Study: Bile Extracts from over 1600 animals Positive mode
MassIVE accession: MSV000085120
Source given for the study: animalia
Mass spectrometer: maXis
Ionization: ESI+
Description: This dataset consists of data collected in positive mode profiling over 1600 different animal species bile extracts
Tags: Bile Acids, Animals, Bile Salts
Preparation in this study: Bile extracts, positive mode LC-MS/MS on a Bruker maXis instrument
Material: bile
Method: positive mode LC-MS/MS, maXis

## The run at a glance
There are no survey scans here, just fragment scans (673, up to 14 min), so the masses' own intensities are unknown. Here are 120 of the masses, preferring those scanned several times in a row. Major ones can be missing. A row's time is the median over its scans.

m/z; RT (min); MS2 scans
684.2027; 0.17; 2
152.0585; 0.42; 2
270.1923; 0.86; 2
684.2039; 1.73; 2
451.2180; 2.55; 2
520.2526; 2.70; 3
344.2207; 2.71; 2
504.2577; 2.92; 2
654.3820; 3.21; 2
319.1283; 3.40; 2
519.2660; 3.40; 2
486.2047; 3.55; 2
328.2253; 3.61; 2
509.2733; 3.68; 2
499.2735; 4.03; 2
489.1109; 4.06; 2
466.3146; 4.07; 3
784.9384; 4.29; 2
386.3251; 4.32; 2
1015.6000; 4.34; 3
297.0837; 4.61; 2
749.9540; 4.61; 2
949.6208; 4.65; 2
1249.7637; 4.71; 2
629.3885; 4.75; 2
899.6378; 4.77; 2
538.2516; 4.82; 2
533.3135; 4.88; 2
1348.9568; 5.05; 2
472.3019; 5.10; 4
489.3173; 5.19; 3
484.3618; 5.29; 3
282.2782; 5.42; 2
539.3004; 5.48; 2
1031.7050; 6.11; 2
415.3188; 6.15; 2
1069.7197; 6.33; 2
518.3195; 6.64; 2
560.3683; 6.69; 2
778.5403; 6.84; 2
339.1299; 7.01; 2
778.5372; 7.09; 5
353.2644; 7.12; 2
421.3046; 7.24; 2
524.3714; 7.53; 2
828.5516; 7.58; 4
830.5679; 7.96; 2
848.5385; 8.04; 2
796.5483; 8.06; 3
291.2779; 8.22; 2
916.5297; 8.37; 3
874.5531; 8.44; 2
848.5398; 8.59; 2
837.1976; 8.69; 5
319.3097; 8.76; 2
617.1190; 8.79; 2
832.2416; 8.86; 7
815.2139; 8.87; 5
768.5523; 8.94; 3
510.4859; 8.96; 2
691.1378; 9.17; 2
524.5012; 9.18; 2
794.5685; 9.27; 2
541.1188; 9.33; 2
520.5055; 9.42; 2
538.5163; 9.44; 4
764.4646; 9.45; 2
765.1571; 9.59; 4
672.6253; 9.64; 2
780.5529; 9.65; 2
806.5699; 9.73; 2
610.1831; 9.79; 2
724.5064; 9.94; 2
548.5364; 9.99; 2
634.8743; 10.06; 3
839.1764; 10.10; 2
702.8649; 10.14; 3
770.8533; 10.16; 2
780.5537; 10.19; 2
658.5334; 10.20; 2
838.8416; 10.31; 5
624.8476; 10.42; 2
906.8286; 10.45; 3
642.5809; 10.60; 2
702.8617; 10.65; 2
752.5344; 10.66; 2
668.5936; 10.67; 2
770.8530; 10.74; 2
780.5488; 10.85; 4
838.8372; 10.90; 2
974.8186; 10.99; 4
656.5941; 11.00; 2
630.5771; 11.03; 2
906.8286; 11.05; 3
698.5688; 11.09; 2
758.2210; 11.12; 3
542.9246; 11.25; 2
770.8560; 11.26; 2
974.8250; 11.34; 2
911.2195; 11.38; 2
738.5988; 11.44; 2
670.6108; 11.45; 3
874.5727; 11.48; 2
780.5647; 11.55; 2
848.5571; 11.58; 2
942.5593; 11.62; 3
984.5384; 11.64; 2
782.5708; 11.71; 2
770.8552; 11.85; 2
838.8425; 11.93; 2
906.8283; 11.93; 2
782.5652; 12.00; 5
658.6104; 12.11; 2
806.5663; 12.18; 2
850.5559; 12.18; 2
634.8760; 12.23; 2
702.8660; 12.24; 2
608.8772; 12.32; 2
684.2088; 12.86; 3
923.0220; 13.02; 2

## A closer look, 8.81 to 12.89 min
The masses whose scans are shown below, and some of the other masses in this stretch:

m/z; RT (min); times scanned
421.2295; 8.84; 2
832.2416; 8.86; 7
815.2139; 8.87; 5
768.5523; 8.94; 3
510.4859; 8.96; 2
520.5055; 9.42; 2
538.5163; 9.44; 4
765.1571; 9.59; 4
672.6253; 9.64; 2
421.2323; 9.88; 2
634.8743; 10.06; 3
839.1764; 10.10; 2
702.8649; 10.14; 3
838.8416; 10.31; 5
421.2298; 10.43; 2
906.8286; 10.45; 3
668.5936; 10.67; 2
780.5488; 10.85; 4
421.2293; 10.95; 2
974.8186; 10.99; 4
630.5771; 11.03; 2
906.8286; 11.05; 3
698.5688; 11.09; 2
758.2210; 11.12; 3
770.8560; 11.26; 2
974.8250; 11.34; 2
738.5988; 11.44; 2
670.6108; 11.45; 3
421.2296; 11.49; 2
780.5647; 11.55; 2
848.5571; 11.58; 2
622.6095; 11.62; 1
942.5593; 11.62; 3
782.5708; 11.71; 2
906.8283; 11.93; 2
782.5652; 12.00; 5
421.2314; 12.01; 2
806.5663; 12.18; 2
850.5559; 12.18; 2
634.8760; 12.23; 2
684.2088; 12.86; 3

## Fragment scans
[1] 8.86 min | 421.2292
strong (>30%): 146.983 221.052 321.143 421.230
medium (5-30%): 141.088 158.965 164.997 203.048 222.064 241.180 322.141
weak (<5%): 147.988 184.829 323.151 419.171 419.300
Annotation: Likely formula C18H39O7P ([M+Na]+, ion C18H39NaO7P+). Estimated probability 0.98. Class: Organic phosphoric acids and derivatives.
Peak formulas, by exact mass: m/z 421.230 C18H39NaO7P+ precursor; m/z 321.143 C12H27NaO6P+; m/z 241.180 C14H25O3+; m/z 141.088 C6H14NaO2+
Ranked candidates for C18H39O7P [M+Na]+: Tri(butoxyethyl)phosphate, CCCCOCCOP(=O)(OCCOCCCC)OCCOCCCC, p=0.17; something else, p=0.83

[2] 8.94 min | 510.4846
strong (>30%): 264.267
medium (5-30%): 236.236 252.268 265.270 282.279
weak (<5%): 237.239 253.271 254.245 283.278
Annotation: Lipid: Cer 18:1;O2/14:0 (C32H63NO3, [M+H]+).
Peak formulas, by exact mass: m/z 282.279 C18H36NO+; m/z 264.267 C18H34N+; m/z 252.268 C17H34N+; m/z 236.236 C16H30N+

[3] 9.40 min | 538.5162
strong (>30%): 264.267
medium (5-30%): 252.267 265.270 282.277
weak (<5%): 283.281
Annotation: Lipid: Cer 18:1;O2/16:0 (C34H67NO3, [M+H]+).
Peak formulas, by exact mass: m/z 264.267 C18H34N+; m/z 252.267 C17H34N+

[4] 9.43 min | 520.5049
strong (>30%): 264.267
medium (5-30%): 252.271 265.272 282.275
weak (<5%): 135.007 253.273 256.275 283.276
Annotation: Cer 18:1;O2/16:0, C34H67NO3, [M+H-H2O]+; ceramide by its class-specific fragments.
Peak formulas, by exact mass: m/z 264.267 C18H34N+; m/z 252.271 C17H34N+

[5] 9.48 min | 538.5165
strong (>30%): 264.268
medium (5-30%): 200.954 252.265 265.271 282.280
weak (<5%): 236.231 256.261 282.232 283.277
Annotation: ceramide; Cer 18:1;O2/16:0; C34H67NO3; [M+H]+.
Peak formulas, by exact mass: m/z 282.280 C18H36NO+; m/z 264.268 C18H34N+

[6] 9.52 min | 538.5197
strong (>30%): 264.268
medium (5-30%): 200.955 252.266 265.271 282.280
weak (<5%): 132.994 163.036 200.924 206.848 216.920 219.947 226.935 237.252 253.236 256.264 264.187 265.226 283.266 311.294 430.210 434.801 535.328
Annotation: Fragments are those of a ceramide. Mass fits Cer 18:1;O2/16:0, C34H67NO3, as [M+H]+.
Peak formulas, by exact mass: m/z 282.280 C18H36NO+; m/z 264.268 C18H34N+

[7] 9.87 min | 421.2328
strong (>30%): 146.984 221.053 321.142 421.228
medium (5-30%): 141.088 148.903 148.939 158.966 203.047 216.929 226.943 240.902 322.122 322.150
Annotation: C18H39O7P, seen as [M+Na]+. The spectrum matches Tri(butoxyethyl)phosphate, CCCCOCCOP(=O)(OCCOCCCC)OCCOCCCC (MSI level 2).
Peak formulas, by exact mass: m/z 321.142 C12H27NaO6P+; m/z 146.984 C4H4O4P+; m/z 141.088 C6H14NaO2+

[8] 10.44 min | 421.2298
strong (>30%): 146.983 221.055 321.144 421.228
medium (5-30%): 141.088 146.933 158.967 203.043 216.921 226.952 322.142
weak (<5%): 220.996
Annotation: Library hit: Tri(butoxyethyl)phosphate; C18H39O7P; [M+Na]+; C(COP(=O)(OCCOCCCC)OCCOCCCC)OCCCC.
Peak formulas, by exact mass: m/z 321.144 C12H27NaO6P+; m/z 221.055 C6H15NaO5P+; m/z 141.088 C6H14NaO2+

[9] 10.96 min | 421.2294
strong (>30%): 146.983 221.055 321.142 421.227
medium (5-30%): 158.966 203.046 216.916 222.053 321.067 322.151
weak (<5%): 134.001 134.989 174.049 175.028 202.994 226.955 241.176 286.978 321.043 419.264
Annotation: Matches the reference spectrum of Tri(butoxyethyl)phosphate. Formula C18H39O7P, ion [M+Na]+, structure CCCCOCCOP(=O)(OCCOCCCC)OCCOCCCC.
Peak formulas, by exact mass: m/z 321.142 C12H27NaO6P+; m/z 221.055 C6H15NaO5P+

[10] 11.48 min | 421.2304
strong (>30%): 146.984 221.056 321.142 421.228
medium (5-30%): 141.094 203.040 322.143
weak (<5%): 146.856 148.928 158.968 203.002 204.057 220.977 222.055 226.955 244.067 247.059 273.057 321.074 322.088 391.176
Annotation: Putatively Tri(butoxyethyl)phosphate (C18H39O7P, [M+Na]+): CCCCOCCOP(=O)(OCCOCCCC)OCCOCCCC.
Peak formulas, by exact mass: m/z 421.228 C18H39NaO7P+ precursor; m/z 321.142 C12H27NaO6P+; m/z 146.984 C4H4O4P+

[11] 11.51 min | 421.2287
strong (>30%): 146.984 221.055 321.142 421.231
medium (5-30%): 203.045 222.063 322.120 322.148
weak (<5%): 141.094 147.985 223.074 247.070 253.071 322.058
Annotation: Likely formula C18H39O7P ([M+Na]+, ion C18H39NaO7P+). Estimated probability 0.99.
Peak formulas, by exact mass: m/z 421.231 C18H39NaO7P+ precursor; m/z 321.142 C12H27NaO6P+; m/z 221.055 C6H15NaO5P+; m/z 203.045 C6H13NaO4P+; m/z 146.984 C4H4O4P+
Ranked candidates for C18H39O7P [M+Na]+: Tri(butoxyethyl)phosphate, CCCCOCCOP(=O)(OCCOCCCC)OCCOCCCC, p=0.17; something else, p=0.83

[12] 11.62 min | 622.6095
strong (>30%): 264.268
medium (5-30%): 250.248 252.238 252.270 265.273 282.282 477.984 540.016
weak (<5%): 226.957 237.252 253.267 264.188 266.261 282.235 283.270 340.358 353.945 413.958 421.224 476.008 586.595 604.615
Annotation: The fragments point to ceramide: Cer 18:1;O2/22:0, C40H79NO3, [M+H]+.
Peak formulas, by exact mass: m/z 282.282 C18H36NO+; m/z 264.268 C18H34N+; m/z 252.270 C17H34N+

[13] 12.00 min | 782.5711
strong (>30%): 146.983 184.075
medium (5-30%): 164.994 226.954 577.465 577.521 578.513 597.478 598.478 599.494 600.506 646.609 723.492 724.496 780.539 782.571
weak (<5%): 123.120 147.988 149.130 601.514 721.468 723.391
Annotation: Likely formula C42H82NO8P ([M+Na]+, ion C42H82NNaO8P+). Estimated probability 0.91. Class: Glycerophospholipids.
Peak formulas, by exact mass: m/z 782.571 C42H82NNaO8P+ precursor; m/z 723.492 C39H73NaO8P+ (C3H9N lost); m/z 646.609 C40H81NNaO3+; m/z 600.506 C33H72NNaO4P+

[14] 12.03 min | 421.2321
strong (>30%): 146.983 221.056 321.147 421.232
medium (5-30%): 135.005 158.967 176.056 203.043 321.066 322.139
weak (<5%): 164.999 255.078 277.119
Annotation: Likely formula C18H39O7P ([M+Na]+, ion C18H39NaO7P+). Estimated probability 0.98.
Peak formulas, by exact mass: m/z 421.232 C18H39NaO7P+ precursor; m/z 321.147 C12H27NaO6P+; m/z 277.119 C10H23NaO5P+; m/z 203.043 C6H13NaO4P+
Ranked candidates for C18H39O7P [M+Na]+: Tri(butoxyethyl)phosphate, CCCCOCCOP(=O)(OCCOCCCC)OCCOCCCC, p=0.17; something else, p=0.83

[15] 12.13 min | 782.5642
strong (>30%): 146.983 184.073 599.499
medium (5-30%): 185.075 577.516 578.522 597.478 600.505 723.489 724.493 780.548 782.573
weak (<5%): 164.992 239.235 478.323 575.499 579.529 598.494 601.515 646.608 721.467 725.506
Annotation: The ion is C42H82NNaO8P+. Estimated probability 1.00. Class: Glycerophospholipids.
Peak formulas, by exact mass: m/z 782.573 C42H82NNaO8P+ precursor; m/z 724.493 C38H72NNaO8P+ (C4H10 lost); m/z 723.489 C39H73NaO8P+ (C3H9N lost); m/z 164.992 C2H7NaO5P+

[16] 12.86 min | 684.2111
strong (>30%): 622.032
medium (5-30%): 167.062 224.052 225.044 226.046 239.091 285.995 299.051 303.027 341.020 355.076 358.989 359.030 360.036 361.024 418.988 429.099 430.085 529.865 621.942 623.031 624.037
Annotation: Ion formula probably C30H38NO17+. Much of the strong signal is not assigned to this ion.

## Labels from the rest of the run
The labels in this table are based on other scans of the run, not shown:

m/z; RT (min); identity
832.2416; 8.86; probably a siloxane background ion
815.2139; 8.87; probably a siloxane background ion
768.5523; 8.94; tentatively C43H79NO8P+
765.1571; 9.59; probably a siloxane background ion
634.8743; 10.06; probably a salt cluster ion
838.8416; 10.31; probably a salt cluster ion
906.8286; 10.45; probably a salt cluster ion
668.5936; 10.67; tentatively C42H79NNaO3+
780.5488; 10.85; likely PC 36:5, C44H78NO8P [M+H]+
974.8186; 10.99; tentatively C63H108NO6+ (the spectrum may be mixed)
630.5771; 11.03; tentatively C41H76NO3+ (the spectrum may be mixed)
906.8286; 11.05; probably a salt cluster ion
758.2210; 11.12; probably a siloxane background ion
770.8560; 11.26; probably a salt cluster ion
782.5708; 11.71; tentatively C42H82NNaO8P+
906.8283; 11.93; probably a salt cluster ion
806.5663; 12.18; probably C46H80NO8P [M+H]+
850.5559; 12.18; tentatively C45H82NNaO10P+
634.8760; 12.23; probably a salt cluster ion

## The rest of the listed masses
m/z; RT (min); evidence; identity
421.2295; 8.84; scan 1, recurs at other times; probably C18H39O7P [M+Na]+ (perhaps background, or a peak's tail)
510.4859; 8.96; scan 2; Cer 18:1;O2/14:0, C32H63NO3 [M+H]+
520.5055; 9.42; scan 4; Cer 18:1;O2/16:0, C34H67NO3 [M+H-H2O]+
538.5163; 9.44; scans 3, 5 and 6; Cer 18:1;O2/16:0, C34H67NO3 [M+H]+
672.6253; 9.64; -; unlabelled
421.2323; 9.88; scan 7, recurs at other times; putatively Tri(butoxyethyl)phosphate, C18H39O7P [M+Na]+, usually a lab contaminant (perhaps background, or a peak's tail)
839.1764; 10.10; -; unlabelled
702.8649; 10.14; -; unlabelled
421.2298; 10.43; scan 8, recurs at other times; putatively Tri(butoxyethyl)phosphate, C18H39O7P [M+Na]+, usually a lab contaminant (perhaps background, or a peak's tail)
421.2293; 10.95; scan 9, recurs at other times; putatively Tri(butoxyethyl)phosphate, C18H39O7P [M+Na]+, usually a lab contaminant (perhaps background, or a peak's tail)
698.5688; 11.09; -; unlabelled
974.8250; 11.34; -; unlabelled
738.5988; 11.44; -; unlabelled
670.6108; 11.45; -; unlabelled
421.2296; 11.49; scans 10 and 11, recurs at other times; putatively Tri(butoxyethyl)phosphate, C18H39O7P [M+Na]+, usually a lab contaminant (perhaps background, or a peak's tail)
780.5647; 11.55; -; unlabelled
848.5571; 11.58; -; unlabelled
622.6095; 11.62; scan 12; Cer 18:1;O2/22:0, C40H79NO3 [M+H]+
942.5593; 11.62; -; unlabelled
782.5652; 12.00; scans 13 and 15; probably C42H82NO8P [M+Na]+
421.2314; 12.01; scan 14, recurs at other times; probably C18H39O7P [M+Na]+ (perhaps background, or a peak's tail)
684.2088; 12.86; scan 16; tentatively C30H38NO17+ (the spectrum may be mixed)